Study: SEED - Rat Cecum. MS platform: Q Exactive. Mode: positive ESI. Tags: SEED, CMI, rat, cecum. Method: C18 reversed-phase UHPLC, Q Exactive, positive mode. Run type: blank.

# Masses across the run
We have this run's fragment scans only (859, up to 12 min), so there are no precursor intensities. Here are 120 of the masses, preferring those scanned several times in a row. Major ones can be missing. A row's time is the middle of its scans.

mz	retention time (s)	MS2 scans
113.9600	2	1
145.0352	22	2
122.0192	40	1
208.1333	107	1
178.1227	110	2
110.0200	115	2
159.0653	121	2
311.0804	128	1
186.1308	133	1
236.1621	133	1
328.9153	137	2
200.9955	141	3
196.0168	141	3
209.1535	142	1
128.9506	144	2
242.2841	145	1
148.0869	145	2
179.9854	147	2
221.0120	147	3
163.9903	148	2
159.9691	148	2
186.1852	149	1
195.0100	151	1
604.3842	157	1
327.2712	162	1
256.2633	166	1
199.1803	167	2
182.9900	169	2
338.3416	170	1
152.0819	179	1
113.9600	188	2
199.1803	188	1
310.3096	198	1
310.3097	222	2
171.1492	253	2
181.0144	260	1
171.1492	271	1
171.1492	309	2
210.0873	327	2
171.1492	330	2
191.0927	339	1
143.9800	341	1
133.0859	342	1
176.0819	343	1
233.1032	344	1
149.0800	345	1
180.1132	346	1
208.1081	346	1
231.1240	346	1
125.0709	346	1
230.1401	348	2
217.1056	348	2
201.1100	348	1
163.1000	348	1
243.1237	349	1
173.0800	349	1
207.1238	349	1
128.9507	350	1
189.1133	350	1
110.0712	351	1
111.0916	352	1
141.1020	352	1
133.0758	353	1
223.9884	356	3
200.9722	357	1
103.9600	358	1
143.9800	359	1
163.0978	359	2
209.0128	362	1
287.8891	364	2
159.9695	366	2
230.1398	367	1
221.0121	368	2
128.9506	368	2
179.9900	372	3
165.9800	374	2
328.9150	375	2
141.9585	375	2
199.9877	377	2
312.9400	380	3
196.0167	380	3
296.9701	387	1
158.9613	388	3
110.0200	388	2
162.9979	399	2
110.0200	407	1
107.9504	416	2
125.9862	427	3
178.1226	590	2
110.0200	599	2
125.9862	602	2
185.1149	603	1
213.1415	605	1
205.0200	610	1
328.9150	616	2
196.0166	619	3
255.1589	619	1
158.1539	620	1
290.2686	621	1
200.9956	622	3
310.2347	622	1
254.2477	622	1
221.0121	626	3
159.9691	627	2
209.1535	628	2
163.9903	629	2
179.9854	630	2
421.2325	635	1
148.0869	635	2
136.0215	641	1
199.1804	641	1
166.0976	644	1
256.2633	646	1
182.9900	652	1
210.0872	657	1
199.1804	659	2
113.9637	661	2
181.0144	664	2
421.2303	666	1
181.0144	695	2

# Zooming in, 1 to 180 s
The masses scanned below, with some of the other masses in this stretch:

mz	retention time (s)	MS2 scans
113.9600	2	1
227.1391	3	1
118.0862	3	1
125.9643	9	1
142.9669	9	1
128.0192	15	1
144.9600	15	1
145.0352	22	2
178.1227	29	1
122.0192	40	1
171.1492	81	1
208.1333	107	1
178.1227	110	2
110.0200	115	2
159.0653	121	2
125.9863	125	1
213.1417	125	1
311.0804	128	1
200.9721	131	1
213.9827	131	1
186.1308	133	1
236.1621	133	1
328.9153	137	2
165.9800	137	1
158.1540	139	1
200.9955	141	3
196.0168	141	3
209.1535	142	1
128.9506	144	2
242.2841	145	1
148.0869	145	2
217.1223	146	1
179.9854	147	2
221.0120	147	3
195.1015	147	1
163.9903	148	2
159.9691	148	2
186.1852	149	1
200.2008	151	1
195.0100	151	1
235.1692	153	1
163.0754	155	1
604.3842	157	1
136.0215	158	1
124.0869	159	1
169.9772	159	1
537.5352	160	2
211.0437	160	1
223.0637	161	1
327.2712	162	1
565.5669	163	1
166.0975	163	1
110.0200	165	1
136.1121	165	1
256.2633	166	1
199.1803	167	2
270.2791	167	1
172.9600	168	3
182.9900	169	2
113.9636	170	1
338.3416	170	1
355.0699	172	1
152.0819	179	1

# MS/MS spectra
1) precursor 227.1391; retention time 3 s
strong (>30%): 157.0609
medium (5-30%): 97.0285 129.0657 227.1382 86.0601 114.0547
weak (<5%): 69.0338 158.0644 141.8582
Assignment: Ion C11H19N2O3+, likely [M+H]+ of C11H18N2O3; structure open.

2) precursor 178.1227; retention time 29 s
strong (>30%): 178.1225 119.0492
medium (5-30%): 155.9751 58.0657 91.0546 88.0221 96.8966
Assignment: Composition C11H16NO+; not identified further.
Candidates for C11H16NO [M]+, with the chance of each:
- trimethyl(phenacyl)azanium, C[N+](C)(C)CC(=O)c1ccccc1 0.23
- (3-formylphenyl)methyl-trimethylazanium, C[N+](C)(C)Cc1cccc(C=O)c1 0.18
- (2-formylphenyl)methyl-trimethylazanium, C[N+](C)(C)Cc1ccccc1C=O 0.17
- (4-formylphenyl)methyl-trimethylazanium, C[N+](C)(C)Cc1ccc(C=O)cc1 0.04
- none of these 0.38

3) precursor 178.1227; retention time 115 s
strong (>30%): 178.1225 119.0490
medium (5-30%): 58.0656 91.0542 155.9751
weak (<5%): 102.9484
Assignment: Composition C11H16NO+; not identified further.
Candidates for C11H16NO [M]+, with the chance of each:
- (3-formylphenyl)methyl-trimethylazanium, C[N+](C)(C)Cc1cccc(C=O)c1 0.18
- (2-formylphenyl)methyl-trimethylazanium, C[N+](C)(C)Cc1ccccc1C=O 0.18
- trimethyl(phenacyl)azanium, C[N+](C)(C)CC(=O)c1ccccc1 0.16
- (4-formylphenyl)methyl-trimethylazanium, C[N+](C)(C)Cc1ccc(C=O)cc1 0.04
- none of these 0.44

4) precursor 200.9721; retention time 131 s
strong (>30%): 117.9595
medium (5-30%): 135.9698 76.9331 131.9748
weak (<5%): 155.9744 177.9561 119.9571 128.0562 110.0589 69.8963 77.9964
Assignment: Reads as inorganic or metal-containing ion.

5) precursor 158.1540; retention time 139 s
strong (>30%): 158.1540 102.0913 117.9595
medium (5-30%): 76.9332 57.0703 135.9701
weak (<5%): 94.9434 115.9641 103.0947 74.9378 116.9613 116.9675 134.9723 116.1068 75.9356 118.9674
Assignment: Ion C9H20NO+, likely [M+H]+ of C9H19NO; structure open.

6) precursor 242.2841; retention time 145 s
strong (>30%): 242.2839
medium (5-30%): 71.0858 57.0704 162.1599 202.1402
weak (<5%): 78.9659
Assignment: Composition C16H36N+; not identified further.

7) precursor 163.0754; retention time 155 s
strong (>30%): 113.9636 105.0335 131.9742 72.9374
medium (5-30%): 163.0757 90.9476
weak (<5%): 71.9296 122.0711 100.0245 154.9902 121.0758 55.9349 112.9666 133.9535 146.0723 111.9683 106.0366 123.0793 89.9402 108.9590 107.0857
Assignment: Composition C10H11O2+; not identified further. Some main peaks are unassigned, so the spectrum may be mixed.

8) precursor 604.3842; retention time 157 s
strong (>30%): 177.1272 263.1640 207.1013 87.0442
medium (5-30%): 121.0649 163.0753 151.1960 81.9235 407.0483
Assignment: [M+NH4]+ of C34H50O8: Cc1cc(CCC(=O)OCCOCCOCCOC(=O)CCc2cc(C)c(O)c(C(C)(C)C)c2)cc(C(C)(C)C)c1O, or an isomer much like it. Likely class: Benzene and substituted derivatives.
Candidates for C34H50O8 [M+NH4]+, with the chance of each:
- Cc1cc(CCC(=O)OCCOCCOCCOC(=O)CCc2cc(C)c(O)c(C(C)(C)C)c2)cc(C(C)(C)C)c1O 0.42
- none of these 0.58

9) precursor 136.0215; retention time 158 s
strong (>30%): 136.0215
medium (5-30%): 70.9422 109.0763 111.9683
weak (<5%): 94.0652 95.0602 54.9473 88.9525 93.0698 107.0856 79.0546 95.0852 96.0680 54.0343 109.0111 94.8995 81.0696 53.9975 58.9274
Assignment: Reads as inorganic or metal-containing ion. This scan alone may not settle the call.

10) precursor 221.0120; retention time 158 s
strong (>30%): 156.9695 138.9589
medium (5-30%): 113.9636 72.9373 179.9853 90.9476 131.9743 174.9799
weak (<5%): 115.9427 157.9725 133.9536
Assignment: Reads as inorganic or metal-containing ion.

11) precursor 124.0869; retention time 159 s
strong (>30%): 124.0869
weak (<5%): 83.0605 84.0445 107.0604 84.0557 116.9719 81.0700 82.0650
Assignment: Fragment formulas: 107.0604 C6H7N2+, 83.0605 C4H7N2+. Composition C6H10N3+; not identified further. Likely class: Diazines.

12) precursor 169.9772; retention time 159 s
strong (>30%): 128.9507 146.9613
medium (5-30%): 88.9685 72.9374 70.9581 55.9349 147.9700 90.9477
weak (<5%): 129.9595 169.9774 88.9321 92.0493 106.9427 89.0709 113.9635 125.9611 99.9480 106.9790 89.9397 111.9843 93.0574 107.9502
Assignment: Reads as inorganic or metal-containing ion.

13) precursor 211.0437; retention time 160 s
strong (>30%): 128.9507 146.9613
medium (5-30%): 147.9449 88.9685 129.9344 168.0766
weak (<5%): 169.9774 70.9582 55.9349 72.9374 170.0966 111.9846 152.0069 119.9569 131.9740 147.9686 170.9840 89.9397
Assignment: Reads as inorganic or metal-containing ion.

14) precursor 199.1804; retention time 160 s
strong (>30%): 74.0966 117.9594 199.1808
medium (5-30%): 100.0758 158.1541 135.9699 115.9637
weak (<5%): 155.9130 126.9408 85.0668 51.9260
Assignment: Ion C11H23N2O+, likely [M+H]+ of C11H22N2O; structure open.
Candidates for C11H22N2O [M+H]+, with the chance of each:
- 3-cyclohexyl-1,1-diethylurea, CCN(CC)C(=O)NC1CCCCC1 0.19
- none of these 0.81

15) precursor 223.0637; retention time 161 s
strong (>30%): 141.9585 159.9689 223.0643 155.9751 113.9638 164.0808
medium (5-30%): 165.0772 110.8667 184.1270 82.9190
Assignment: Reads as inorganic or metal-containing ion. This scan alone may not settle the call.

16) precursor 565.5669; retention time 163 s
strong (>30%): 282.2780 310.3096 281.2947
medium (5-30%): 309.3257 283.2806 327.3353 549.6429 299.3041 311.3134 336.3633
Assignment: Ion C36H73N2O2+, likely [M+H]+ of C36H72N2O2; structure open.
Candidates for C36H72N2O2 [M+H]+, with the chance of each:
- N-[2-(hexadecanoylamino)ethyl]octadecanamide, CCCCCCCCCCCCCCCCCC(=O)NCCNC(=O)CCCCCCCCCCCCCCC 0.56
- none of these 0.44

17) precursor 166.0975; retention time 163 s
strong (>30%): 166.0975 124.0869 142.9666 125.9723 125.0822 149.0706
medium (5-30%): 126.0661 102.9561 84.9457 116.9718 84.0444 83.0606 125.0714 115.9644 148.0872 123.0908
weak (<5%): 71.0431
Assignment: Assigned product ions: 149.0706 C8H9N2O+, 126.0661 C5H8N3O+, 124.0869 C6H10N3+, 84.0444 C4H6NO+. Ion C8H12N3O+, likely [M+H]+ of C8H11N3O; structure open.

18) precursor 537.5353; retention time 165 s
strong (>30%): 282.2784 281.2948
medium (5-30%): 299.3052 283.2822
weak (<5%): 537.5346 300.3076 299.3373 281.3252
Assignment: Assigned product ions: 299.3052 C18H39N2O+, 282.2784 C18H36NO+, 281.2948 C18H37N2+. Ion C34H69N2O2+, likely [M+H]+ of C34H68N2O2; structure open.
Candidates for C34H68N2O2 [M+H]+, with the chance of each:
- N-[2-(hexadecanoylamino)ethyl]hexadecanamide, CCCCCCCCCCCCCCCC(=O)NCCNC(=O)CCCCCCCCCCCCCCC 0.58
- none of these 0.42

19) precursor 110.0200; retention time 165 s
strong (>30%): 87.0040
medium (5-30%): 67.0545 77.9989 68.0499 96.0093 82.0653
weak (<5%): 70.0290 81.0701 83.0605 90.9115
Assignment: Unassigned.

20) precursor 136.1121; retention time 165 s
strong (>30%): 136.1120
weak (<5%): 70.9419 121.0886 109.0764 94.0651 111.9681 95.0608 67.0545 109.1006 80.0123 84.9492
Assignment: Composition C9H14N+; not identified further.

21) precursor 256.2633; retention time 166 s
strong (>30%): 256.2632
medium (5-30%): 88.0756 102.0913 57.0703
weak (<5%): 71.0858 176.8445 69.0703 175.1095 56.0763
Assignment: Peaks explained: 102.0913 C5H12NO+, 88.0756 C4H10NO+, 71.0858 C5H11+, 69.0703 C5H9+, 57.0703 C4H9+. [M+H]+ of C16H33NO; probably Palmitamide, CCCCCCCCCCCCCCCC(N)=O or a near isomer.
Candidates for C16H33NO [M+H]+, with the chance of each:
- Palmitamide, CCCCCCCCCCCCCCCC(N)=O 0.47
- none of these 0.53

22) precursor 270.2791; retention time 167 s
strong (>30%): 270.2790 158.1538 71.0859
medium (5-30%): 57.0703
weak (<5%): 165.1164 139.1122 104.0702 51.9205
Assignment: Ion C17H36NO+, likely [M+H]+ of C17H35NO; structure open.
Candidates for C17H35NO [M+H]+, with the chance of each:
- N,N-bis(2-ethylhexyl)formamide, CCCCC(CC)CN(C=O)CC(CC)CCCC 0.15
- N,N-dioctylformamide, CCCCCCCCN(C=O)CCCCCCCC 0.06
- N-octylnonanamide, CCCCCCCCNC(=O)CCCCCCCC 0.04
- none of these 0.75

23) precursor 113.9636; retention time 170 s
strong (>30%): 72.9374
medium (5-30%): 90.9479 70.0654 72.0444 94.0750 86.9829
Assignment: Reads as inorganic or metal-containing ion.

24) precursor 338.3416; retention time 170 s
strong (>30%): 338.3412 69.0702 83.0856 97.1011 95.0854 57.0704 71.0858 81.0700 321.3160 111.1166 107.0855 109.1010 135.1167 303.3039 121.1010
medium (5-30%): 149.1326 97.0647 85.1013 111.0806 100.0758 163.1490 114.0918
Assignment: Fragment formulas: 97.1011 C7H13+, 83.0856 C6H11+, 69.0702 C5H9+. Ion C22H44NO+, likely [M+H]+ of C22H43NO; structure open. Likely class: Fatty Acyls.

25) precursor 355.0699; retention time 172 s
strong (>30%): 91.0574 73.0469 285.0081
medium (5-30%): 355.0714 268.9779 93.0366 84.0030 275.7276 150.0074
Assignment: Reads as siloxane background ion.

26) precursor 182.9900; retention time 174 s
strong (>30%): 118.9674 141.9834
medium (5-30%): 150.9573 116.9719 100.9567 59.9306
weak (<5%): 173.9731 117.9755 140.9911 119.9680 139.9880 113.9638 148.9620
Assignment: Reads as inorganic or metal-containing ion.

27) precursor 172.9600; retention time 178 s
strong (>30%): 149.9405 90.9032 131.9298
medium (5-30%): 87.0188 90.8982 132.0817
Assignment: Reads as inorganic or metal-containing ion.

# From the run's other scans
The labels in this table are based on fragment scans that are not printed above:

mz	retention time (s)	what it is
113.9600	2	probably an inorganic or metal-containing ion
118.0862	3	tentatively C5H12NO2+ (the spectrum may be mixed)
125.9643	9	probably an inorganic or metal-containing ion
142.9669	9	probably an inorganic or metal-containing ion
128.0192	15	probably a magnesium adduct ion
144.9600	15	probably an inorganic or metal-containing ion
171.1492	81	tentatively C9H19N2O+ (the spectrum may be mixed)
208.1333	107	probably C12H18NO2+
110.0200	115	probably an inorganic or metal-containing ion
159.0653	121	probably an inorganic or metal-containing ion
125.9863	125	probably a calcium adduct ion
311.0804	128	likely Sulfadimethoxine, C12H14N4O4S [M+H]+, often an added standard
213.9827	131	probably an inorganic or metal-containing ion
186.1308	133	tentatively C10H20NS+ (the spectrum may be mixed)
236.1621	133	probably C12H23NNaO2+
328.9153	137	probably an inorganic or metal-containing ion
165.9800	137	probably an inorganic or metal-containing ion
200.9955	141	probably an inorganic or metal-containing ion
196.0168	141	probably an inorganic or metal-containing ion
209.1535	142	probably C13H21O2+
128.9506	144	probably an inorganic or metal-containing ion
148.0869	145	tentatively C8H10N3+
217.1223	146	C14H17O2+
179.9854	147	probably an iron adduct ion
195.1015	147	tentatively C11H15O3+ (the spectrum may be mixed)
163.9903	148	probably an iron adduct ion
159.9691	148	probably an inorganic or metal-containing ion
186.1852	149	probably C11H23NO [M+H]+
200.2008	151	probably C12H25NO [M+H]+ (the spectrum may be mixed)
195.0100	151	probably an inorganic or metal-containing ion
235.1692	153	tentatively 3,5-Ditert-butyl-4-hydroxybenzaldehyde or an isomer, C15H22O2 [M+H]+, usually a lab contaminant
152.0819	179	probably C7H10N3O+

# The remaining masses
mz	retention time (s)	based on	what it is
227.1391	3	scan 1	probably C11H18N2O3 [M+H]+
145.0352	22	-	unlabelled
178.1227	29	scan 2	C11H16NO+
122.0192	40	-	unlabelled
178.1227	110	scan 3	C11H16NO+
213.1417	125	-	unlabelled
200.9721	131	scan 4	probably an inorganic or metal-containing ion
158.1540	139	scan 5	probably C9H19NO [M+H]+
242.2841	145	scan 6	C16H36N+
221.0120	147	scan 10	probably an inorganic or metal-containing ion
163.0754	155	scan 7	probably C10H11O2+ (the spectrum may be mixed)
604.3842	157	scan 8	Cc1cc(CCC(=O)OCCOCCOCCOC(=O)CCc2cc(C)c(O)c(C(C)(C)C)c2)cc(C(C)(C)C)c1O or an isomer, C34H50O8 [M+NH4]+, usually a lab contaminant
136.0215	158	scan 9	probably an inorganic or metal-containing ion
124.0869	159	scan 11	C6H10N3+
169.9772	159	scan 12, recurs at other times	probably an inorganic or metal-containing ion (perhaps background, or a peak's tail)
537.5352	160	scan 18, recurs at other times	probably C34H68N2O2 [M+H]+ (perhaps background, or a peak's tail)
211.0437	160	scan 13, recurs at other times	probably an inorganic or metal-containing ion (perhaps background, or a peak's tail)
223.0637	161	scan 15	probably an inorganic or metal-containing ion
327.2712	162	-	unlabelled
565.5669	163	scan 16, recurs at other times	probably C36H72N2O2 [M+H]+ (perhaps background, or a peak's tail)
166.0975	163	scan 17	probably C8H11N3O [M+H]+
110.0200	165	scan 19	unlabelled
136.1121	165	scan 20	probably C9H14N+
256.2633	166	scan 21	likely Palmitamide or an isomer, C16H33NO [M+H]+, usually a lab contaminant
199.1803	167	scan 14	probably C11H22N2O [M+H]+
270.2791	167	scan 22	probably C17H35NO [M+H]+
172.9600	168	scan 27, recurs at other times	probably an inorganic or metal-containing ion (perhaps background, or a peak's tail)
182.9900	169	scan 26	probably an inorganic or metal-containing ion
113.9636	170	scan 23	probably an inorganic or metal-containing ion
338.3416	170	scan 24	probably C22H43NO [M+H]+
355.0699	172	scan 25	probably a siloxane background ion